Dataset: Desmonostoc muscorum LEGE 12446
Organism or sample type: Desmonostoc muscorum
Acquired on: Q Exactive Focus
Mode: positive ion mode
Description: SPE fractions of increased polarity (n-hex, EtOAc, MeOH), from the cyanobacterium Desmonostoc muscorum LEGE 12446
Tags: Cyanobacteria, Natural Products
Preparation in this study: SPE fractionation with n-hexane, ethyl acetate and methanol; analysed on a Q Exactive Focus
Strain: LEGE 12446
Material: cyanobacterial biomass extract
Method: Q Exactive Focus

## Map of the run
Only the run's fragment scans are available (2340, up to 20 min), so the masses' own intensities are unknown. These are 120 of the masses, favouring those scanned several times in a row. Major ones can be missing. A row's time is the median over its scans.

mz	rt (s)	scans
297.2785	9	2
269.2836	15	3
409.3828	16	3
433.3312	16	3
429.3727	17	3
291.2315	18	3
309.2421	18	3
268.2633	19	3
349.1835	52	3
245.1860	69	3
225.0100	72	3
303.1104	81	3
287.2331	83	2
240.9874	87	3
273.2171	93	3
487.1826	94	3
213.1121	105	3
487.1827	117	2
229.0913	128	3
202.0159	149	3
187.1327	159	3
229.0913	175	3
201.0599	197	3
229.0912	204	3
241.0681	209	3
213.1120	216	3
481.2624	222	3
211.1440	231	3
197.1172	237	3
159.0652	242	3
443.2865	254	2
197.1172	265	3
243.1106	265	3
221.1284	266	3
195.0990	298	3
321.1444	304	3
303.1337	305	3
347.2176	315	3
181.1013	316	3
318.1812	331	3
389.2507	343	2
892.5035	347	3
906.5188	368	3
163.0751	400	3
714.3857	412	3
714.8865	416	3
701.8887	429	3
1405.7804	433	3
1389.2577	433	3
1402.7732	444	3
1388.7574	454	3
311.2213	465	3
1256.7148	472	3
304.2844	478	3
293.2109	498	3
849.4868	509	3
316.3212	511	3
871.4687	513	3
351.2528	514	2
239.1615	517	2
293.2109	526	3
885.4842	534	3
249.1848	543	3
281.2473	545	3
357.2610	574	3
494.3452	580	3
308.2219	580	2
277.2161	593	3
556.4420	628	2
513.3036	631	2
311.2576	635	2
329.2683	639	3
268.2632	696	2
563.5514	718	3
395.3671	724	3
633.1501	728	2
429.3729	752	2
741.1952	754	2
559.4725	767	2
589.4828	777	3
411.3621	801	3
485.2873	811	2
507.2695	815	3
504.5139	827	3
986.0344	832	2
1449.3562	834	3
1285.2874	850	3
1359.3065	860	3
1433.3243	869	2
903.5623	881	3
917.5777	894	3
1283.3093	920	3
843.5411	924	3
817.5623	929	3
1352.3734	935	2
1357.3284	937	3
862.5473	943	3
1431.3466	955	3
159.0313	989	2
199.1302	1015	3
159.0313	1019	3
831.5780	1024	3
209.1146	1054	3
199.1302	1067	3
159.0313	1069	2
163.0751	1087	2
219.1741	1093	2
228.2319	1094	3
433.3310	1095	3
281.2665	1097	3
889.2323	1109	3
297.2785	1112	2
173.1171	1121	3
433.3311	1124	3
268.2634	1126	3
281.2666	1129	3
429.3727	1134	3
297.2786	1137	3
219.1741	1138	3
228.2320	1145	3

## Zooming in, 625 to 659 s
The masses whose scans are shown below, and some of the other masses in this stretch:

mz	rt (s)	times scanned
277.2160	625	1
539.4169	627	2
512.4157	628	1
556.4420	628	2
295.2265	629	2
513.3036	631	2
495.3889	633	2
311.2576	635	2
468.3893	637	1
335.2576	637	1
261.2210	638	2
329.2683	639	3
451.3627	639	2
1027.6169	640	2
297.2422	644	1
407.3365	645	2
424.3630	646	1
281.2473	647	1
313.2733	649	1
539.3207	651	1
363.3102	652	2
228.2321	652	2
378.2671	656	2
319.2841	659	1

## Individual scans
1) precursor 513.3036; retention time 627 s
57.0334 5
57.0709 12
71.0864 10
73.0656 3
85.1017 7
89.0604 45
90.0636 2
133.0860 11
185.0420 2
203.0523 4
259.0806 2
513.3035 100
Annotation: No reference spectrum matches. Formula: undetermined. By mass alone: 89.0604 C4H9O2+, 85.1017 C6H13+, 73.0656 C4H9O+, 71.0864 C5H11+, 57.0334 C3H5O+. Often a marker: 89.0604 (polyethylene glycol unit); isomers are possible.

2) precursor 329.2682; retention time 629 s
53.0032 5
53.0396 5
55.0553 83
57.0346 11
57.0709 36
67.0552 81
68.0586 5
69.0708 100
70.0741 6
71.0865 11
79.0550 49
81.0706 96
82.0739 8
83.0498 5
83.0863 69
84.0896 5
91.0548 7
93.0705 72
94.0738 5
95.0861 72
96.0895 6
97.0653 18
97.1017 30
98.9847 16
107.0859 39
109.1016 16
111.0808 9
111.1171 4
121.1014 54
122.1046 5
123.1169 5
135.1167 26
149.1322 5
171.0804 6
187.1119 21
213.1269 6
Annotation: C19H37O4+; most likely C19H36O4 as [M+H]+. No structure assigned. Likely class: Fatty Acyls.
Annotated peaks: 135.1167 C10H15+ | 123.1169 C9H15+ | 121.1014 C9H13+ | 111.1171 C8H15+ | 111.0808 C7H11O+ | 109.1016 C8H13+ | 107.0859 C8H11+ | 97.1017 C7H13+ | 97.0653 C6H9O+ | 95.0861 C7H11+ | 93.0705 C7H9+ | 91.0548 C7H7+ | 83.0863 C6H11+ | 83.0498 C5H7O+ | 81.0706 C6H9+ | 79.0550 C6H7+ | 71.0865 C5H11+ | 69.0708 C5H9+ | 67.0552 C5H7+ | 57.0709 C4H9+ | 57.0346 C3H5O+ | 55.0553 C4H7+ | 53.0396 C4H5+ | 53.0032 C3HO+

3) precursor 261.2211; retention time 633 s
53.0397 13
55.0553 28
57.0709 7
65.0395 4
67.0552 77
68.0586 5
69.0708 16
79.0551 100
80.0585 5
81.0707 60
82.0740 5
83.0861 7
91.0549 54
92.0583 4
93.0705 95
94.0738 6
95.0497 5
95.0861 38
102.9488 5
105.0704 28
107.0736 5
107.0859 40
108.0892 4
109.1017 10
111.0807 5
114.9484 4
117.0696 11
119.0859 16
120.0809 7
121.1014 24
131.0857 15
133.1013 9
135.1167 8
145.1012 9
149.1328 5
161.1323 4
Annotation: Ion formula C18H29O+; adduct and structure open.
Annotated peaks: 149.1328 C11H17+ (loss of C7H12O) | 145.1012 C11H13+ (loss of C7H16O) | 135.1167 C10H15+ (loss of C8H14O) | 133.1013 C10H13+ (loss of C8H16O) | 131.0857 C10H11+ (loss of C8H18O) | 121.1014 C9H13+ (loss of C9H16O) | 119.0859 C9H11+ (loss of C9H18O) | 117.0696 C9H9+ (loss of C9H20O) | 111.0807 C7H11O+ (loss of C11H18) | 109.1017 C8H13+ (loss of C10H16O) | 107.0859 C8H11+ (loss of C10H18O) | 105.0704 C8H9+ (loss of C10H20O) | 95.0861 C7H11+ (loss of C11H18O) | 95.0497 C6H7O+ (loss of C12H22) | 93.0705 C7H9+ (loss of C11H20O) | 91.0549 C7H7+ (loss of C11H22O) | 83.0861 C6H11+ (loss of C12H18O) | 81.0707 C6H9+ (loss of C12H20O) | 79.0551 C6H7+ (loss of C12H22O) | 69.0708 C5H9+ (loss of C13H20O) | 67.0552 C5H7+ (loss of C13H22O) | 65.0395 C5H5+ (loss of C13H24O) | 57.0709 C4H9+ | 55.0553 C4H7+ | 53.0397 C4H5+

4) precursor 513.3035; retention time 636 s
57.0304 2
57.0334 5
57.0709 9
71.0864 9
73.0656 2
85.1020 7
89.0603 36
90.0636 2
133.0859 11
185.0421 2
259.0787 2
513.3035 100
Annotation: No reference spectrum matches. Formula: undetermined. By mass alone: 89.0603 C4H9O2+, 85.1020 C6H13+, 73.0656 C4H9O+, 71.0864 C5H11+, 57.0334 C3H5O+. Often a marker: 89.0603 (polyethylene glycol unit); isomers are possible.

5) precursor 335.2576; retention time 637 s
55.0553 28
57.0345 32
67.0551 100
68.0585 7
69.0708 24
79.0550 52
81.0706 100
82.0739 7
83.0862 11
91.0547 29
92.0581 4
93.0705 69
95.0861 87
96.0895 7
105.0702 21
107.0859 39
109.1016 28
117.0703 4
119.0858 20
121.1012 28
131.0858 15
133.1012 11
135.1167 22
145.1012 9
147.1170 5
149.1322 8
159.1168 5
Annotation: Tentatively the lipid MG 18:3 (C21H36O4, [M+H-H2O]+).
Annotated peaks: 147.1170 C11H15+ (loss of C10H20O3) | 145.1012 C11H13+ (loss of C10H22O3) | 135.1167 C10H15+ | 133.1012 C10H13+ | 131.0858 C10H11+ | 121.1012 C9H13+ | 119.0858 C9H11+ | 117.0703 C9H9+ | 109.1016 C8H13+ | 107.0859 C8H11+ | 105.0702 C8H9+ | 95.0861 C7H11+ | 93.0705 C7H9+ | 91.0547 C7H7+ | 83.0862 C6H11+ | 81.0706 C6H9+ | 79.0550 C6H7+ | 69.0708 C5H9+ | 67.0551 C5H7+ | 57.0345 C3H5O+ | 55.0553 C4H7+

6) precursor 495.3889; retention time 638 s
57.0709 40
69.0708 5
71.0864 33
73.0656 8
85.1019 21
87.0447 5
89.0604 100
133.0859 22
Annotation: [M+H]+ of C26H54O8; a weak lead is Dodecylheptaglycol, CCCCCCCCCCCCOCCOCCOCCOCCOCCOCCOCCO or something close to it.
Annotated peaks: 133.0859 C6H13O3+ | 89.0604 C4H9O2+ | 87.0447 C4H7O2+ | 85.1019 C6H13+ | 73.0656 C4H9O+ | 71.0864 C5H11+ | 69.0708 C5H9+ | 57.0709 C4H9+

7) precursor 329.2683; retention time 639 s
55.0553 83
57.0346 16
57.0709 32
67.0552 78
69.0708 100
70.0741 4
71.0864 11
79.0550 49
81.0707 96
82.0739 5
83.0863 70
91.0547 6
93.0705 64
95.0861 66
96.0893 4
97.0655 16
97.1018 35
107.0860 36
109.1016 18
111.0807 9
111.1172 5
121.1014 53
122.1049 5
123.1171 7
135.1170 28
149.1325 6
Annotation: C19H37O4+; most likely C19H36O4 as [M+H]+. No structure assigned.
Annotated peaks: 149.1325 C11H17+ | 135.1170 C10H15+ | 123.1171 C9H15+ | 121.1014 C9H13+ | 111.1172 C8H15+ | 111.0807 C7H11O+ | 109.1016 C8H13+ | 107.0860 C8H11+ | 97.1018 C7H13+ | 97.0655 C6H9O+ | 95.0861 C7H11+ | 93.0705 C7H9+ | 91.0547 C7H7+ | 83.0863 C6H11+ | 81.0707 C6H9+ | 79.0550 C6H7+ | 71.0864 C5H11+ | 69.0708 C5H9+ | 67.0552 C5H7+ | 57.0709 C4H9+ | 57.0346 C3H5O+ | 55.0553 C4H7+

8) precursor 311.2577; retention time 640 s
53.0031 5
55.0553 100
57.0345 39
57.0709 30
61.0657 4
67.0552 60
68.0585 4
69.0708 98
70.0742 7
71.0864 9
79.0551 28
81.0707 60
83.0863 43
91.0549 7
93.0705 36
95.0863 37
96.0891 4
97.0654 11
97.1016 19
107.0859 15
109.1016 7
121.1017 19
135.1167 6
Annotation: Elutes with scan 2, and the two masses fit one molecule, C19H36O4, as [M+H]+ there and [M+H-H2O]+ here. The ion is then C19H35O3+.
Annotated peaks: 135.1167 C10H15+ (loss of C9H20O3) | 121.1017 C9H13+ (loss of C10H22O3) | 109.1016 C8H13+ | 107.0859 C8H11+ | 97.1016 C7H13+ | 97.0654 C6H9O+ | 95.0863 C7H11+ | 93.0705 C7H9+ | 91.0549 C7H7+ | 83.0863 C6H11+ | 81.0707 C6H9+ | 79.0551 C6H7+ | 71.0864 C5H11+ | 69.0708 C5H9+ | 67.0552 C5H7+ | 61.0657 C3H9O+ | 57.0709 C4H9+ | 57.0345 C3H5O+ | 55.0553 C4H7+ | 53.0031 C3HO+

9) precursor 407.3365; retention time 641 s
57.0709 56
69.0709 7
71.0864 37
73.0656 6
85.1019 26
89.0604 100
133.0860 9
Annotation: C22H47O6+; most likely C22H46O6 as [M+H]+. No structure assigned.
Possible structures for C22H46O6 [M+H]+ (probability): CCCCCCCCCCOCC(C)OCC(C)OCCOCCOCCO (in silico) (0.15) | none of these (0.85)
Annotated peaks: 85.1019 C6H13+ | 73.0656 C4H9O+ | 71.0864 C5H11+ | 69.0709 C5H9+ | 57.0709 C4H9+

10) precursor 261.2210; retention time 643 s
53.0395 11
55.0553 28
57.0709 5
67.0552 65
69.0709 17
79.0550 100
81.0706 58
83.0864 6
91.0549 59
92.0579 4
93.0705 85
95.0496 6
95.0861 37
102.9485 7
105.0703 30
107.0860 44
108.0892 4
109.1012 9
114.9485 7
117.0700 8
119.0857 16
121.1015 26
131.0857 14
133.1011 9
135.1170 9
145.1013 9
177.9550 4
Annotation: Ion formula C18H29O+; adduct and structure open.
Annotated peaks: 145.1013 C11H13+ (loss of C7H16O) | 135.1170 C10H15+ (loss of C8H14O) | 133.1011 C10H13+ (loss of C8H16O) | 131.0857 C10H11+ (loss of C8H18O) | 121.1015 C9H13+ (loss of C9H16O) | 119.0857 C9H11+ (loss of C9H18O) | 117.0700 C9H9+ (loss of C9H20O) | 109.1012 C8H13+ (loss of C10H16O) | 107.0860 C8H11+ (loss of C10H18O) | 105.0703 C8H9+ (loss of C10H20O) | 95.0861 C7H11+ (loss of C11H18O) | 95.0496 C6H7O+ (loss of C12H22) | 93.0705 C7H9+ (loss of C11H20O) | 91.0549 C7H7+ (loss of C11H22O) | 83.0864 C6H11+ (loss of C12H18O) | 81.0706 C6H9+ (loss of C12H20O) | 79.0550 C6H7+ (loss of C12H22O) | 69.0709 C5H9+ (loss of C13H20O) | 67.0552 C5H7+ (loss of C13H22O) | 57.0709 C4H9+ | 55.0553 C4H7+ | 53.0395 C4H5+

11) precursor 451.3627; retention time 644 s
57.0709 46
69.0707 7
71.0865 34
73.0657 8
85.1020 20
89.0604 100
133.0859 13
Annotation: [M+H]+ of C24H50O7; a weak lead is Hexaethylene glycol monododecyl ether, CCCCCCCCCCCCOCCOCCOCCOCCOCCOCCO or something close to it. Likely class: Organooxygen compounds.
Annotated peaks: 85.1020 C6H13+ | 73.0657 C4H9O+ | 71.0865 C5H11+ | 69.0707 C5H9+ | 57.0709 C4H9+

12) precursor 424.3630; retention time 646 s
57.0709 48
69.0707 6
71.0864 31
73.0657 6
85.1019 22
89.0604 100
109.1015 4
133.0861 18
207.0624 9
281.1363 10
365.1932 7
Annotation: Elutes with scan 9, and together they fit one molecule, C22H46O6, as [M+H]+ there and [M+NH4]+ here. [M+NH4]+ of C22H46O6; a weak lead is Laureth-5, CCCCCCCCCCCCOCCOCCOCCOCCOCCO or something close to it. Likely class: Organooxygen compounds.
Annotated peaks: 109.1015 C8H13+ | 85.1019 C6H13+ | 73.0657 C4H9O+ | 71.0864 C5H11+ | 69.0707 C5H9+ | 57.0709 C4H9+

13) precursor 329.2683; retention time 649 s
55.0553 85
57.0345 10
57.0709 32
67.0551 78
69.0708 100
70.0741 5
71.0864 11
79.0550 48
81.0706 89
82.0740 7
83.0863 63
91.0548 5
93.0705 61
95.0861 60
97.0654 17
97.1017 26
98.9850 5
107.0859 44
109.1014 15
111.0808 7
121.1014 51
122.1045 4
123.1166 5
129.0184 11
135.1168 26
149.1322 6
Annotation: C19H37O4+; most likely C19H36O4 as [M+H]+. No structure assigned. Likely class: Fatty Acyls.
Annotated peaks: 135.1168 C10H15+ | 123.1166 C9H15+ | 121.1014 C9H13+ | 111.0808 C7H11O+ | 109.1014 C8H13+ | 107.0859 C8H11+ | 97.1017 C7H13+ | 97.0654 C6H9O+ | 95.0861 C7H11+ | 93.0705 C7H9+ | 91.0548 C7H7+ | 83.0863 C6H11+ | 81.0706 C6H9+ | 79.0550 C6H7+ | 71.0864 C5H11+ | 69.0708 C5H9+ | 67.0551 C5H7+ | 57.0709 C4H9+ | 57.0345 C3H5O+ | 55.0553 C4H7+

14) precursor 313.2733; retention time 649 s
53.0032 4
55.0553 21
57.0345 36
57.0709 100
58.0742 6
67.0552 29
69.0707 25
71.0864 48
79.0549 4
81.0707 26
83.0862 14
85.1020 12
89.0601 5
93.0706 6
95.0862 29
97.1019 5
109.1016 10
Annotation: Likely the lipid MG 16:0 (C19H38O4, [M+H-H2O]+).
Annotated peaks: 109.1016 C8H13+ | 97.1019 C7H13+ | 95.0862 C7H11+ | 93.0706 C7H9+ | 85.1020 C6H13+ | 83.0862 C6H11+ | 81.0707 C6H9+ | 79.0549 C6H7+ | 71.0864 C5H11+ | 69.0707 C5H9+ | 67.0552 C5H7+ | 57.0709 C4H9+ | 57.0345 C3H5O+ | 55.0553 C4H7+ | 53.0032 C3HO+

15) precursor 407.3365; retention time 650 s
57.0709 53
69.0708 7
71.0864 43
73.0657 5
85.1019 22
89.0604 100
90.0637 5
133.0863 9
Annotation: Comes out with scan 12, and together they fit one molecule, C22H46O6, as [M+NH4]+ there and [M+H]+ here. That would make the ion C22H47O6+.
Possible structures for C22H46O6 [M+H]+ (probability): CCCCCCCCCCOCC(C)OCC(C)OCCOCCOCCO (in silico) (0.15) | none of these (0.85)
Annotated peaks: 85.1019 C6H13+ | 73.0657 C4H9O+ | 71.0864 C5H11+ | 69.0708 C5H9+ | 57.0709 C4H9+

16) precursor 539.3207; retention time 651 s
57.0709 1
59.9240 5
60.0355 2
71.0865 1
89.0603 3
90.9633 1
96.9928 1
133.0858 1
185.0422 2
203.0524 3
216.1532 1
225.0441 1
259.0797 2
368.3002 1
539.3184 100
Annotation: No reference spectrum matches. Formula: undetermined. By mass alone: 89.0603 C4H9O2+, 71.0865 C5H11+. Often a marker: 89.0603 (polyethylene glycol unit); isomers are possible.

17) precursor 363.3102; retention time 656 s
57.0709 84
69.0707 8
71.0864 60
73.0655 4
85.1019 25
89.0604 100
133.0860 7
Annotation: [M+H]+ of C20H42O5; probably 3,6,9,12-Tetraoxatetracosan-1-ol, CCCCCCCCCCCCOCCOCCOCCOCCO or a near isomer. Likely class: Organooxygen compounds.
Annotated peaks: 85.1019 C6H13+ | 73.0655 C4H9O+ | 71.0864 C5H11+ | 69.0707 C5H9+ | 57.0709 C4H9+

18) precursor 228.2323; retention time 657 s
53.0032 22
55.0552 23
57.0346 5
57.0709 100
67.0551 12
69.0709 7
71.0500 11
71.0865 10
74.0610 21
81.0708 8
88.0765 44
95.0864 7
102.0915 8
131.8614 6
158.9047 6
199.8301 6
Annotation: Ion formula C14H30NO+; adduct and structure open.
Possible structures for C14H29NO [M+H]+ (probability): Tetradecanamide, CCCCCCCCCCCCCC(N)=O (0.22) | none of these (0.78)
Annotated peaks: 102.0915 C5H12NO+ (loss of C9H18) | 95.0864 C7H11+ | 88.0765 C4H10NO+ (loss of C10H20) | 81.0708 C6H9+ | 74.0610 C3H8NO+ (loss of C11H22) | 71.0865 C5H11+ (loss of C9H19NO) | 71.0500 C4H7O+ (loss of C10H23N) | 69.0709 C5H9+ (loss of C9H21NO) | 67.0551 C5H7+ | 57.0709 C4H9+ (loss of C10H21NO) | 57.0346 C3H5O+ (loss of C11H25N) | 55.0552 C4H7+ (loss of C10H23NO)

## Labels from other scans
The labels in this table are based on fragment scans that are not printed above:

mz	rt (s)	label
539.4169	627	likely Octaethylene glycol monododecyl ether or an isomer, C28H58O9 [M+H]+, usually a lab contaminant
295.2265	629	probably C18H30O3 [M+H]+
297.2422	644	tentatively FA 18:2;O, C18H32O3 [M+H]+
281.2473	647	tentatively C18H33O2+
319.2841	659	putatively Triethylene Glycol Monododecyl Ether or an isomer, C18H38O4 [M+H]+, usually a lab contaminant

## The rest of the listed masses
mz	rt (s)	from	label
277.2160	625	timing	probably [M+H-H2O]+ of the molecule that gives 295.2265 (C18H30O3)
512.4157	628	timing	probably [M+NH4]+ of the molecule that gives 495.3889 (tentatively Dodecylheptaglycol or an isomer), usually a lab contaminant
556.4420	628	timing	probably [M+NH4]+ of the molecule that gives 539.4169 (likely Octaethylene glycol monododecyl ether or an isomer), usually a lab contaminant
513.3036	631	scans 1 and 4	not assigned
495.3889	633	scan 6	tentatively Dodecylheptaglycol or an isomer, C26H54O8 [M+H]+, usually a lab contaminant
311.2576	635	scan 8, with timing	probably [M+H-H2O]+ of the molecule that gives 329.2683 (C19H36O4)
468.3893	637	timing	probably [M+NH4]+ of the molecule that gives 451.3627 (tentatively Hexaethylene glycol monododecyl ether or an isomer), usually a lab contaminant
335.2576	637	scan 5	tentatively MG 18:3, C21H36O4 [M+H-H2O]+
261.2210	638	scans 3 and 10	C18H29O+
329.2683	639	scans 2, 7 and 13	probably C19H36O4 [M+H]+
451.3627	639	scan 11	tentatively Hexaethylene glycol monododecyl ether or an isomer, C24H50O7 [M+H]+, usually a lab contaminant
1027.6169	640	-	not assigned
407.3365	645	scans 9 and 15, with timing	probably [M+H]+ of the molecule that gives 424.3630 (tentatively Laureth-5 or an isomer), usually a lab contaminant
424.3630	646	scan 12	tentatively Laureth-5 or an isomer, C22H46O6 [M+NH4]+, usually a lab contaminant
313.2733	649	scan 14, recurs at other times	likely MG 16:0, C19H38O4 [M+H-H2O]+ (perhaps background, or a peak's tail)
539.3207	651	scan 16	not assigned
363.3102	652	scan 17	likely 3,6,9,12-Tetraoxatetracosan-1-ol or an isomer, C20H42O5 [M+H]+, usually a lab contaminant
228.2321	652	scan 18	C14H30NO+
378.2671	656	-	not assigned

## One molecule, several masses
- At 627 s, 2 masses probably come from one molecule, likely Octaethylene glycol monododecyl ether or an isomer (C28H58O9), usually a lab contaminant: 539.4169 [M+H]+ and 556.4420 [M+NH4]+.
- At 629 s, 2 masses probably come from one molecule, C18H30O3: 295.2265 [M+H]+ and 277.2160 [M+H-H2O]+.
- At 633 s, 2 masses probably come from one molecule, tentatively Dodecylheptaglycol or an isomer (C26H54O8), usually a lab contaminant: 495.3889 [M+H]+ and 512.4157 [M+NH4]+.
- At 639 s, 2 masses probably come from one molecule, tentatively Hexaethylene glycol monododecyl ether or an isomer (C24H50O7), usually a lab contaminant: 451.3627 [M+H]+ and 468.3893 [M+NH4]+.
- At 639 s, 2 masses probably come from one molecule, C19H36O4: 329.2683 [M+H]+ and 311.2576 [M+H-H2O]+.
- At 646 s, 2 masses probably come from one molecule, tentatively Laureth-5 or an isomer (C22H46O6), usually a lab contaminant: 424.3630 [M+NH4]+ and 407.3365 [M+H]+.